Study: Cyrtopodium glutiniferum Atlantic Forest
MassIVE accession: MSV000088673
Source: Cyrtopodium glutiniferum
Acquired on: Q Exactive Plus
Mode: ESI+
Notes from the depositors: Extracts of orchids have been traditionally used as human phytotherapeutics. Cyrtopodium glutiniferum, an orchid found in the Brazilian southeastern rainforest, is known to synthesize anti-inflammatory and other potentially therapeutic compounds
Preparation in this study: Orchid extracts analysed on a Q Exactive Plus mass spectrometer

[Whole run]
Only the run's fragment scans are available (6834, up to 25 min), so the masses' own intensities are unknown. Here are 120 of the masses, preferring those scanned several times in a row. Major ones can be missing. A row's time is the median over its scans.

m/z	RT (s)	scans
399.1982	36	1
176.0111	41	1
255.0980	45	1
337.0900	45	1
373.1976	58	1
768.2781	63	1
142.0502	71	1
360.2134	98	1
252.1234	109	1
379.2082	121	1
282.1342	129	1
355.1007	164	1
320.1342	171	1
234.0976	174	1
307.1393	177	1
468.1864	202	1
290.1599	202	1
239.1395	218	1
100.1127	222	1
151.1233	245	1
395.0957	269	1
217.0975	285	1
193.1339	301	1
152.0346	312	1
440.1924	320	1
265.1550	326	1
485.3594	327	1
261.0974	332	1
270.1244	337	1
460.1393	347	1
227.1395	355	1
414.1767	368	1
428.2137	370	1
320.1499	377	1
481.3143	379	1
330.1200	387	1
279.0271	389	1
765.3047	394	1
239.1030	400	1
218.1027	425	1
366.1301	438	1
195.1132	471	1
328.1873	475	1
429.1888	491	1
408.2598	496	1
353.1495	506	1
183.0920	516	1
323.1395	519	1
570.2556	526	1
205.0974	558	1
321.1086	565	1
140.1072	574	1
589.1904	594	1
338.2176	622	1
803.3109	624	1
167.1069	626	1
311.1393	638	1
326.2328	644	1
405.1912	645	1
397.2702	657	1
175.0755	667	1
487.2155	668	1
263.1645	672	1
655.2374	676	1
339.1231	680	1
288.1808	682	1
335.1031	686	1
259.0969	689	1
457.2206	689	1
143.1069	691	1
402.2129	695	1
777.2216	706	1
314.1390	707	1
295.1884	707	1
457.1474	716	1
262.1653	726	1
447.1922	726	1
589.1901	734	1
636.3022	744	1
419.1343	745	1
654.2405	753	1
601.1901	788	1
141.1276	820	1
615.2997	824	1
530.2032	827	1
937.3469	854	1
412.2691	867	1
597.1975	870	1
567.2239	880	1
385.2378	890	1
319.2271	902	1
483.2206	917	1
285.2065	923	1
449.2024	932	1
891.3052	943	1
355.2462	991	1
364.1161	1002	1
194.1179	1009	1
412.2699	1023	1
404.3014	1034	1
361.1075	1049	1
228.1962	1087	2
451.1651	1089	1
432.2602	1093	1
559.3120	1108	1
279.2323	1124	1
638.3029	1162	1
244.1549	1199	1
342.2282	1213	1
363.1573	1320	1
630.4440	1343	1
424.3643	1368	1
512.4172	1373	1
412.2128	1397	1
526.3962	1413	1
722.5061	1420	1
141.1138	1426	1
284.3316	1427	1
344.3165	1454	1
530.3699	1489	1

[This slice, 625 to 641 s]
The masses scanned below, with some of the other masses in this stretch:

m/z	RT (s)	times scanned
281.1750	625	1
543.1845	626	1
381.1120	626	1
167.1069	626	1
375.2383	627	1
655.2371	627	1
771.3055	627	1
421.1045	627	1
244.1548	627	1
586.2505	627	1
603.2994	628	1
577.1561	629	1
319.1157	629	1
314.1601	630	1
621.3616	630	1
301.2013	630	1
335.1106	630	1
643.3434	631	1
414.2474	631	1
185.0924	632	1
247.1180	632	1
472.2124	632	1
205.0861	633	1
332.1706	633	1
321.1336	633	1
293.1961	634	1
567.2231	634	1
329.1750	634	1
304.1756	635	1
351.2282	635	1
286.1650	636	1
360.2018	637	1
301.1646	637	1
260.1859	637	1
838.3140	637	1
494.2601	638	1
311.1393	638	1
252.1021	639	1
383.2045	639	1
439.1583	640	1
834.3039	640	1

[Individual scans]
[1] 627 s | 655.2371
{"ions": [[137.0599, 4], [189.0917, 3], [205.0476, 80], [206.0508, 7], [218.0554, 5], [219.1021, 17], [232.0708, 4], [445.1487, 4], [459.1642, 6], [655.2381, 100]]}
Ion C32H40NaO13+, likely [M+Na]+ of C32H40O13; structure open. (p = 0.99).
Peak formulas, by exact mass:
  m/z 137.0599 C8H9O2+
  m/z 189.0917 C12H13O2+
  m/z 205.0476 C9H10NaO4+
  m/z 219.1021 C13H15O3+
  m/z 445.1487 C21H26NaO9+
  m/z 459.1642 C22H28NaO9+
  m/z 655.2381 precursor

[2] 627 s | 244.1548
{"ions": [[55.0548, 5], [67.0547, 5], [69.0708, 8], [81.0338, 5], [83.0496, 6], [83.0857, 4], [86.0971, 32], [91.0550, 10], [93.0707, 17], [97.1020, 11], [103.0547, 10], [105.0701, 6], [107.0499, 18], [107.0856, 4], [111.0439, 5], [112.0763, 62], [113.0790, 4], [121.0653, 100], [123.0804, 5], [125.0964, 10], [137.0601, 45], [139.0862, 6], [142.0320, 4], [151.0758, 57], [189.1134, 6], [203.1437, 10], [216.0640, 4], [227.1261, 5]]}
Composition C12H22NO4+; not identified further. (p = 0.99).
Peak formulas, by exact mass:
  m/z 55.0548 C4H7+
  m/z 67.0547 C5H7+
  m/z 69.0708 C5H9+
  m/z 81.0338 C5H5O+
  m/z 83.0496 C5H7O+
  m/z 83.0857 C6H11+
  m/z 91.0550 C7H7+
  m/z 93.0707 C7H9+
  m/z 97.1020 C7H13+
  m/z 103.0547 C8H7+
  m/z 105.0701 C8H9+
  m/z 107.0499 C7H7O+
  m/z 107.0856 C8H11+
  m/z 111.0439 C6H7O2+
  m/z 121.0653 C8H9O+
  m/z 123.0804 C8H11O+
  m/z 125.0964 C8H13O+
  m/z 151.0758 C9H11O2+
  m/z 189.1134 C9H17O4+ (C3H5N lost)

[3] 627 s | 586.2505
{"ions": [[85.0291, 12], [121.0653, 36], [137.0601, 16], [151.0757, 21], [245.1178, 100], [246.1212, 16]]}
Ion C27H40NO13+, likely [M+NH4]+ of C27H36O13; structure open. (p = 1.00). Likely class: Stilbenes.
Peak formulas, by exact mass:
  m/z 85.0291 C4H5O2+
  m/z 121.0653 C8H9O+
  m/z 137.0601 C8H9O2+
  m/z 151.0757 C9H11O2+
  m/z 245.1178 C15H17O3+

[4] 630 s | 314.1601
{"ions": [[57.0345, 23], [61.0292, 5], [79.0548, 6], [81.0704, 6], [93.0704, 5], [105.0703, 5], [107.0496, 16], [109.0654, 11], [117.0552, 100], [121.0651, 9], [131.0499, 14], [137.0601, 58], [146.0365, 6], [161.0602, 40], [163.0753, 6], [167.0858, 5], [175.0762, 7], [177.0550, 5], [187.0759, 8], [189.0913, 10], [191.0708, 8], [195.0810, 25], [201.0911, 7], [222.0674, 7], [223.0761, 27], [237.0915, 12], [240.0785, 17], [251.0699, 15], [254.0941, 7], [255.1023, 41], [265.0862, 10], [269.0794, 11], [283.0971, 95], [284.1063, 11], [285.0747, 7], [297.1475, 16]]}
Ion C15H24NO6+, likely [M+NH4]+ of C15H20O6; structure open. (p = 0.96).
Structure candidates for C15H20O6 [M+NH4]+, most likely first:
  COc1cc(C=CCO)ccc1OC(CO)COC(C)=O (in silico) (12%)
  something else (88%)
Peak formulas, by exact mass:
  m/z 57.0345 C3H5O+
  m/z 61.0292 C2H5O2+
  m/z 79.0548 C6H7+
  m/z 81.0704 C6H9+
  m/z 93.0704 C7H9+
  m/z 105.0703 C8H9+
  m/z 107.0496 C7H7O+
  m/z 109.0654 C7H9O+
  m/z 117.0552 C5H9O3+
  m/z 121.0651 C8H9O+
  m/z 131.0499 C9H7O+
  m/z 137.0601 C8H9O2+
  m/z 161.0602 C10H9O2+
  m/z 163.0753 C10H11O2+
  m/z 167.0858 C13H11+
  m/z 187.0759 C12H11O2+
  m/z 189.0913 C12H13O2+
  m/z 195.0810 C14H11O+
  m/z 201.0911 C13H13O2+

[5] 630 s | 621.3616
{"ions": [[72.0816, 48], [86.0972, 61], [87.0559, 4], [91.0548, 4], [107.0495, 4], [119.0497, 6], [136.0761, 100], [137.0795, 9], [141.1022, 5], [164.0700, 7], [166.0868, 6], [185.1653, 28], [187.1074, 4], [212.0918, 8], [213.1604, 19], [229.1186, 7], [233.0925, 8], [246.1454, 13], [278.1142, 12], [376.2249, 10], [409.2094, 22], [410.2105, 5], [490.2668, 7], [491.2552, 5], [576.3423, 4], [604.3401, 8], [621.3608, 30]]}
Ion C30H49N6O8+, likely [M+H]+ of C30H48N6O8; structure open. (p = 1.00).
Peak formulas, by exact mass:
  m/z 72.0816 C4H10N+
  m/z 86.0972 C5H12N+
  m/z 87.0559 C3H7N2O+
  m/z 91.0548 C7H7+
  m/z 107.0495 C7H7O+
  m/z 119.0497 C8H7O+
  m/z 136.0761 C8H10NO+
  m/z 141.1022 C7H13N2O+
  m/z 166.0868 C9H12NO2+
  m/z 185.1653 C10H21N2O+
  m/z 213.1604 C11H21N2O2+
  m/z 229.1186 C10H17N2O4+
  m/z 233.0925 C12H13N2O3+
  m/z 246.1454 C10H20N3O4+
  m/z 278.1142 C13H16N3O4+
  m/z 376.2249 C20H30N3O4+
  m/z 409.2094 C19H29N4O6+
  m/z 576.3423 C29H46N5O7+ (CH3NO lost)
  m/z 621.3608 precursor

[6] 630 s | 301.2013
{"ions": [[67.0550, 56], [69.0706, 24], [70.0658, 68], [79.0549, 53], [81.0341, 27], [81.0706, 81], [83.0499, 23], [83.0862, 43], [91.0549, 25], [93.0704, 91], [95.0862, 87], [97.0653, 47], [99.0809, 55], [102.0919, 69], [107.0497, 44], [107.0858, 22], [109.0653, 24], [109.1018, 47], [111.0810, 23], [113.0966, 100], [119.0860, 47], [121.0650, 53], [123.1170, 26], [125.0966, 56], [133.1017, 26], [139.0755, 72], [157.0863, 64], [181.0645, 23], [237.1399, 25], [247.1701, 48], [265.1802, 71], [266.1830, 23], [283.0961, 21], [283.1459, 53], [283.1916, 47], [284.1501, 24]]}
Losses from the precursor: H2O to 283.1916, 2 H2O to 265.1802, 3 H2O to 247.1701. By mass alone: 157.0863 C8H13O3+, 125.0966 C8H13O+, 123.1170 C9H15+, 113.0966 C7H13O+, 111.0810 C7H11O+, 109.1018 C8H13+, 109.0653 C7H9O+, 107.0858 C8H11+, 102.0919 C5H12NO+, 99.0809 C6H11O+, 97.0653 C6H9O+, 95.0862 C7H11+, 93.0704 C7H9+, 91.0549 C7H7+, 83.0862 C6H11+, 83.0499 C5H7O+, 81.0706 C6H9+, 81.0341 C5H5O+, 79.0549 C6H7+, 70.0658 C4H8N+, 69.0706 C5H9+, 67.0550 C5H7+.

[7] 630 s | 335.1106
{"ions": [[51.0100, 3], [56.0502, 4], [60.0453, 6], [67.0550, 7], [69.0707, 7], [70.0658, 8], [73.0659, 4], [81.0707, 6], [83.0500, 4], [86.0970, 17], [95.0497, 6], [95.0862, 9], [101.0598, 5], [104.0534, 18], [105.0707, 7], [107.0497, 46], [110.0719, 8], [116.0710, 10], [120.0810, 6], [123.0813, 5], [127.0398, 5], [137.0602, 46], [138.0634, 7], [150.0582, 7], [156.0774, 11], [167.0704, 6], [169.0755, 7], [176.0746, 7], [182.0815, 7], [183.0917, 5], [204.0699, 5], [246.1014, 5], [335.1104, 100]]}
By mass alone: 156.0774 C6H10N3O2+, 127.0398 C6H7O3+, 123.0813 C8H11O+, 120.0810 C8H10N+, 116.0710 C5H10NO2+, 110.0719 C5H8N3+, 107.0497 C7H7O+, 105.0707 C8H9+, 101.0598 C5H9O2+, 95.0862 C7H11+, 95.0497 C6H7O+, 86.0970 C5H12N+, 83.0500 C5H7O+, 81.0707 C6H9+, 70.0658 C4H8N+, 67.0550 C5H7+, 56.0502 C3H6N+.

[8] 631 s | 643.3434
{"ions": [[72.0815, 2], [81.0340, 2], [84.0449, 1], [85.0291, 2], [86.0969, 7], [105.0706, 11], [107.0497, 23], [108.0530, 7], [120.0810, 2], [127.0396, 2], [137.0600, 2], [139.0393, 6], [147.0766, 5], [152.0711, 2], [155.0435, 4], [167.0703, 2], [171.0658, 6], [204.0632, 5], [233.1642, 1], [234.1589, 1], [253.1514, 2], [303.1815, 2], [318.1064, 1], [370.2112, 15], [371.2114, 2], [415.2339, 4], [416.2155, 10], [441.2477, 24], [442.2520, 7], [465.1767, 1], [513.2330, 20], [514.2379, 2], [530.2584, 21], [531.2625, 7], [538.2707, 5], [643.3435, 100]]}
Elutes with scan 5, and the two masses fit one molecule, C30H48N6O8, as [M+H]+ there and [M+Na]+ here. So this ion is probably C30H48N6NaO8+.
Peak formulas, by exact mass:
  m/z 72.0815 C4H10N+
  m/z 81.0340 C5H5O+
  m/z 84.0449 C4H6NO+
  m/z 85.0291 C4H5O2+
  m/z 86.0969 C5H12N+
  m/z 105.0706 C8H9+
  m/z 107.0497 C7H7O+
  m/z 120.0810 C8H10N+
  m/z 127.0396 C6H7O3+
  m/z 137.0600 C8H9O2+
  m/z 139.0393 C7H7O3+
  m/z 147.0766 C5H11N2O3+
  m/z 152.0711 C8H10NO2+
  m/z 155.0435 C4H8N2NaO3+
  m/z 167.0703 C9H11O3+
  m/z 233.1642 C12H22N2NaO+
  m/z 234.1589 C11H21N3NaO+
  m/z 253.1514 C8H21N4O5+
  m/z 318.1064 C10H16N5O7+
  m/z 371.2114 C23H28N2NaO+
  m/z 416.2155 C17H30N5O7+
  m/z 513.2330 C24H34N4NaO7+
  m/z 643.3435 precursor

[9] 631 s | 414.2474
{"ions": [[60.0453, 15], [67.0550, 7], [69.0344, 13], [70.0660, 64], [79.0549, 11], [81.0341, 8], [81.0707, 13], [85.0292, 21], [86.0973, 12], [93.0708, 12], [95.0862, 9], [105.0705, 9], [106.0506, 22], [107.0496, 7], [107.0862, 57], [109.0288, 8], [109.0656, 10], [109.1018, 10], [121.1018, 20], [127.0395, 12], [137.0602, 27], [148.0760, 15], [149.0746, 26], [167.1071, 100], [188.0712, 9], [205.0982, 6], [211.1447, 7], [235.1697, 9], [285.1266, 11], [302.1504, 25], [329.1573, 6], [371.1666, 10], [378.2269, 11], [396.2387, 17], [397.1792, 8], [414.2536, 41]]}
Losses from the precursor: H2O to 396.2387, 2 H2O to 378.2269. By mass alone: 148.0760 C9H10NO+, 127.0395 C6H7O3+, 121.1018 C9H13+, 109.1018 C8H13+, 109.0656 C7H9O+, 109.0288 C6H5O2+, 107.0862 C8H11+, 107.0496 C7H7O+, 106.0506 C3H8NO3+, 105.0705 C8H9+, 95.0862 C7H11+, 93.0708 C7H9+, 86.0973 C5H12N+, 85.0292 C4H5O2+, 81.0707 C6H9+, 81.0341 C5H5O+, 79.0549 C6H7+, 70.0660 C4H8N+, 67.0550 C5H7+. Tentative formulas, best first: C19H37NNaO7+, score 0.15.

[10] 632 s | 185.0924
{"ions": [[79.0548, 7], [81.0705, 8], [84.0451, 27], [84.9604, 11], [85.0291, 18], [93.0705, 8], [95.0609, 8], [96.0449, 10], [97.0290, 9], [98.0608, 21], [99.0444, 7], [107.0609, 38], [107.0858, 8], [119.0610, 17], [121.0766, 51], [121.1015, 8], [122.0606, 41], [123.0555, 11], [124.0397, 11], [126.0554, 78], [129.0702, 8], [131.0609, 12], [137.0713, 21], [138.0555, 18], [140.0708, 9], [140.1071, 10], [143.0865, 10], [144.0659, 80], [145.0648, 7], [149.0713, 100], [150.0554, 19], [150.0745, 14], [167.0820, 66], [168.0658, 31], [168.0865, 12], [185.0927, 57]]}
Composition C8H13N2O3+; not identified further. (p = 0.99).
Peak formulas, by exact mass:
  m/z 79.0548 C6H7+
  m/z 81.0705 C6H9+
  m/z 84.0451 C4H6NO+
  m/z 85.0291 C4H5O2+
  m/z 93.0705 C7H9+ (CH4N2O3 lost)
  m/z 95.0609 C5H7N2+ (C3H6O3 lost)
  m/z 96.0449 C5H6NO+ (C3H7NO2 lost)
  m/z 97.0290 C5H5O2+ (C3H8N2O lost)
  m/z 98.0608 C5H8NO+ (C3H5NO2 lost)
  m/z 99.0444 C5H7O2+ (C3H6N2O lost)
  m/z 107.0609 C6H7N2+ (C2H6O3 lost)
  m/z 119.0610 C7H7N2+
  m/z 121.0766 C7H9N2+ (CH2O2 + H2O lost)
  m/z 122.0606 C7H8NO+ (CH5NO2 lost)
  m/z 123.0555 C6H7N2O+ (C2H6O2 lost)
  m/z 124.0397 C6H6NO2+ (C2H7NO lost)
  m/z 126.0554 C6H8NO2+ (C2H5NO lost)
  m/z 131.0609 C8H7N2+ (3 H2O lost)
  m/z 137.0713 C7H9N2O+ (CH4O2 lost)
  m/z 138.0555 C7H8NO2+ (CH5NO lost)
  m/z 140.0708 C7H10NO2+ (CH3NO lost)
  m/z 144.0659 C6H10NO3+ (C2H3N lost)
  m/z 149.0713 C8H9N2O+ (2 H2O lost)
  m/z 150.0554 C8H8NO2+ (H2O + NH3 lost)
  m/z 167.0820 C8H11N2O2+ (H2O lost)
  m/z 168.0658 C8H10NO3+ (NH3 lost)
  m/z 185.0927 precursor

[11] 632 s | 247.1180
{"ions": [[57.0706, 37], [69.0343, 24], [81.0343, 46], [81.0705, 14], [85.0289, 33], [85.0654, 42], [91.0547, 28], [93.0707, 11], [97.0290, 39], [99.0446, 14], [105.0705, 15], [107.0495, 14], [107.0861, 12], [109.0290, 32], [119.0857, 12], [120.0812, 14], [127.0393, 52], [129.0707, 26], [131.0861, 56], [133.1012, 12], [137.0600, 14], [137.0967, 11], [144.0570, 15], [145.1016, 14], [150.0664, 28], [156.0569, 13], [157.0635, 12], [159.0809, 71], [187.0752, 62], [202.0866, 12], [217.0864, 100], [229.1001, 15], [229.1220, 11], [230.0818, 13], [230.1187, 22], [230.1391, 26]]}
Losses from the precursor: C6H10O5 to 85.0654. By mass alone: 137.0967 C9H13O+, 127.0393 C6H7O3+, 120.0812 C8H10N+, 107.0861 C8H11+, 99.0446 C5H7O2+, 97.0290 C5H5O2+, 93.0707 C7H9+, 85.0654 C5H9O+, 85.0289 C4H5O2+, 81.0705 C6H9+, 81.0343 C5H5O+, 69.0343 C4H5O+, 57.0706 C4H9+.

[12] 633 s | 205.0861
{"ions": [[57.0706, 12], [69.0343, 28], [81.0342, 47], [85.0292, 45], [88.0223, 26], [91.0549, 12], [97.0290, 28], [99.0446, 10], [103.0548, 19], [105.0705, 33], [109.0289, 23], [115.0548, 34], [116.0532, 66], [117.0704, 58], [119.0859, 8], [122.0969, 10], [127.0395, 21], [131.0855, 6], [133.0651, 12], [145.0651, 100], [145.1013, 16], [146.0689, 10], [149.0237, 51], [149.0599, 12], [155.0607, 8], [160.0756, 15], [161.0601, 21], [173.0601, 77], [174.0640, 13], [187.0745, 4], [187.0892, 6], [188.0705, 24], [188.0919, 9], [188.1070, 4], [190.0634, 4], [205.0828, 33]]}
Composition C12H13O3+; not identified further. (p = 1.00).
Peak formulas, by exact mass:
  m/z 57.0706 C4H9+
  m/z 69.0343 C4H5O+
  m/z 81.0342 C5H5O+
  m/z 85.0292 C4H5O2+
  m/z 91.0549 C7H7+
  m/z 97.0290 C5H5O2+
  m/z 99.0446 C5H7O2+
  m/z 103.0548 C8H7+
  m/z 105.0705 C8H9+
  m/z 109.0289 C6H5O2+ (C6H8O lost)
  m/z 115.0548 C9H7+ (C3H6O3 lost)
  m/z 117.0704 C9H9+ (C3H4O3 lost)
  m/z 119.0859 C9H11+ (C3H2O3 lost)
  m/z 127.0395 C6H7O3+ (C6H6 lost)
  m/z 131.0855 C10H11+ (C2H2O3 lost)
  m/z 133.0651 C9H9O+ (C3H4O2 lost)
  m/z 145.0651 C10H9O+ (C2H4O2 lost)
  m/z 149.0237 C8H5O3+ (C4H8 lost)
  m/z 149.0599 C9H9O2+ (C3H4O lost)
  m/z 161.0601 C10H9O2+ (C2H4O lost)
  m/z 173.0601 C11H9O2+ (CH4O lost)

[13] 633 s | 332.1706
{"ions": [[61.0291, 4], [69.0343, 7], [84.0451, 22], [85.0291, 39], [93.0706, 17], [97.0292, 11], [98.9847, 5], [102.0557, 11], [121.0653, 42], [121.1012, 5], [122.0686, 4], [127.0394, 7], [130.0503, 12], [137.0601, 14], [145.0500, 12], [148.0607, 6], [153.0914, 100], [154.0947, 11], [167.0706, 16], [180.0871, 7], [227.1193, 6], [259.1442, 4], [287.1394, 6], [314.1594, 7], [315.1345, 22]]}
Composition C15H26NO7+; not identified further. (p = 1.00).
Peak formulas, by exact mass:
  m/z 61.0291 C2H5O2+
  m/z 69.0343 C4H5O+
  m/z 85.0291 C4H5O2+
  m/z 93.0706 C7H9+
  m/z 97.0292 C5H5O2+
  m/z 121.0653 C8H9O+
  m/z 121.1012 C9H13+
  m/z 127.0394 C6H7O3+
  m/z 137.0601 C8H9O2+
  m/z 145.0500 C6H9O4+
  m/z 153.0914 C9H13O2+
  m/z 167.0706 C9H11O3+
  m/z 180.0871 C6H14NO5+

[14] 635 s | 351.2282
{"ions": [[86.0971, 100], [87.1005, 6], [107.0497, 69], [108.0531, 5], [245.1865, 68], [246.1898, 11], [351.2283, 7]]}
Ion C19H31N2O4+, likely [M+H]+ of C19H30N2O4; structure open. (p = 0.99). Likely class: Carboxylic acids and derivatives.
Peak formulas, by exact mass:
  m/z 86.0971 C5H12N+
  m/z 107.0497 C7H7O+
  m/z 245.1865 C12H25N2O3+
  m/z 351.2283 precursor

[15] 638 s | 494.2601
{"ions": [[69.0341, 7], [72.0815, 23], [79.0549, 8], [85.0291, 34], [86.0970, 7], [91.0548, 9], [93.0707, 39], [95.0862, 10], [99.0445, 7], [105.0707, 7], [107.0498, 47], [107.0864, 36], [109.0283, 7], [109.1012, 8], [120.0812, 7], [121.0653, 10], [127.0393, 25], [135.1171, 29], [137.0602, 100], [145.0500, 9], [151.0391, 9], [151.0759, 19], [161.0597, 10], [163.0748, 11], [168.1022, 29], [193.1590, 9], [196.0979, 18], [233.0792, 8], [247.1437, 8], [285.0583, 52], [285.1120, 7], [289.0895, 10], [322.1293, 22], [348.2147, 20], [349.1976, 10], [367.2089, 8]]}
Best ion formula, uncertain: C22H40NO11+. (p = 0.51).
Peak formulas, by exact mass:
  m/z 69.0341 C4H5O+
  m/z 72.0815 C4H10N+
  m/z 79.0549 C6H7+
  m/z 85.0291 C4H5O2+
  m/z 86.0970 C5H12N+
  m/z 91.0548 C7H7+
  m/z 93.0707 C7H9+
  m/z 95.0862 C7H11+
  m/z 99.0445 C5H7O2+
  m/z 105.0707 C8H9+
  m/z 107.0498 C7H7O+
  m/z 107.0864 C8H11+
  m/z 109.0283 C6H5O2+
  m/z 109.1012 C8H13+
  m/z 120.0812 C8H10N+
  m/z 121.0653 C8H9O+
  m/z 127.0393 C6H7O3+
  m/z 135.1171 C10H15+
  m/z 137.0602 C8H9O2+
  m/z 145.0500 C6H9O4+
  m/z 151.0391 C8H7O3+
  m/z 151.0759 C9H11O2+
  m/z 161.0597 C10H9O2+
  m/z 168.1022 C9H14NO2+
  m/z 193.1590 C13H21O+
  m/z 196.0979 C10H14NO3+

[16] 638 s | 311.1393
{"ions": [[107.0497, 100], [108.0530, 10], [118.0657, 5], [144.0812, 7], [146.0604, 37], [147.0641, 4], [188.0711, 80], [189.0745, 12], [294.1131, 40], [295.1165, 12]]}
Level 3: C18H18N2O3 | [M+H]+ | O=C(O)C(Cc1c[nH]c2ccccc12)NCc1ccccc1O or isomer.
Peak formulas, by exact mass:
  m/z 107.0497 C7H7O+
  m/z 118.0657 C8H8N+
  m/z 144.0812 C10H10N+
  m/z 146.0604 C9H8NO+
  m/z 188.0711 C11H10NO2+
  m/z 294.1131 C18H16NO3+ (NH3 lost)

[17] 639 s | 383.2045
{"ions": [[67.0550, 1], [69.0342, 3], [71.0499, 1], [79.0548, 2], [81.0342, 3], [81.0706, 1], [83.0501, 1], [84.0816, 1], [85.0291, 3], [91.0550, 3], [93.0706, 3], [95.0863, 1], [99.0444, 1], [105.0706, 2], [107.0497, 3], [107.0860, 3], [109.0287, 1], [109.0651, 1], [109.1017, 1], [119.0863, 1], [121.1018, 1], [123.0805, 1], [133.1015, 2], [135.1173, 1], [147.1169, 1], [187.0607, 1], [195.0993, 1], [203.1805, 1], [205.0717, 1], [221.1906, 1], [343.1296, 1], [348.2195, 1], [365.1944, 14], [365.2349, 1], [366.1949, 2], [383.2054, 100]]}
Losses from the precursor: H2O to 365.1944. By mass alone: 135.1173 C10H15+, 133.1015 C10H13+, 121.1018 C9H13+, 119.0863 C9H11+, 109.1017 C8H13+, 109.0651 C7H9O+, 109.0287 C6H5O2+, 107.0860 C8H11+, 107.0497 C7H7O+, 105.0706 C8H9+, 99.0444 C5H7O2+, 95.0863 C7H11+, 93.0706 C7H9+, 91.0550 C7H7+, 85.0291 C4H5O2+, 84.0816 C5H10N+, 81.0706 C6H9+, 81.0342 C5H5O+, 79.0548 C6H7+, 71.0499 C4H7O+, 69.0342 C4H5O+, 67.0550 C5H7+. Tentative formulas, best first: C18H32NaO7+, score 0.42; C24H31O2S+, score 0.12.

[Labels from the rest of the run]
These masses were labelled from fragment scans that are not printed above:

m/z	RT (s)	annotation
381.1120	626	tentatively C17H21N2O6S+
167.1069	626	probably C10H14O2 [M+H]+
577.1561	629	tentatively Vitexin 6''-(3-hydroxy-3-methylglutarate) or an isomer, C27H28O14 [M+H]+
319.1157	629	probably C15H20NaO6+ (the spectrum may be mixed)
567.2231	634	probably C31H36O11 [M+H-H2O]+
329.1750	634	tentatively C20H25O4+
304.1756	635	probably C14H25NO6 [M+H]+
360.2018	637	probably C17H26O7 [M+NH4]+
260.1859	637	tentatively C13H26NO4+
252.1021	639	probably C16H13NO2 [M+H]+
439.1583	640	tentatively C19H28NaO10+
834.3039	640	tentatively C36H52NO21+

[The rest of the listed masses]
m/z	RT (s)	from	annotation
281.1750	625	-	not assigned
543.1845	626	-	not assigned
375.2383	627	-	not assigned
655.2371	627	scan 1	probably C32H40O13 [M+Na]+
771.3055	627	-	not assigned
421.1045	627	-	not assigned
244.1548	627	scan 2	C12H22NO4+
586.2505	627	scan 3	probably C27H36O13 [M+NH4]+
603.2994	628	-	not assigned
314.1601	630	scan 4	probably C15H20O6 [M+NH4]+
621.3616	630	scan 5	probably C30H48N6O8 [M+H]+
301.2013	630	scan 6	not assigned
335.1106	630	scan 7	not assigned
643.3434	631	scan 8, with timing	probably [M+Na]+ of the molecule that gives 621.3616 (C30H48N6O8)
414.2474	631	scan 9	not assigned
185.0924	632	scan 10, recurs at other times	C8H13N2O3+ (perhaps background, or a peak's tail)
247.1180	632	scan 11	not assigned
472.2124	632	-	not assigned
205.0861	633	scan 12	C12H13O3+
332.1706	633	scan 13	C15H26NO7+
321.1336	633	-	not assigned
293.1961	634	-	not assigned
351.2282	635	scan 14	probably C19H30N2O4 [M+H]+
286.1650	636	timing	probably [M+H-H2O]+ of the molecule that gives 304.1756 (C14H25NO6)
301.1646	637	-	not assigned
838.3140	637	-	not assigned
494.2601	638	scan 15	tentatively C22H40NO11+
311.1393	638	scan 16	tentatively O=C(O)C(Cc1c[nH]c2ccccc12)NCc1ccccc1O or an isomer, C18H18N2O3 [M+H]+
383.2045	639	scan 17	not assigned

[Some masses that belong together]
- At 630 s, 2 masses probably come from one molecule, C30H48N6O8: 621.3616 [M+H]+ and 643.3434 [M+Na]+.
- At 635 s, 2 masses probably come from one molecule, C14H25NO6: 304.1756 [M+H]+ and 286.1650 [M+H-H2O]+.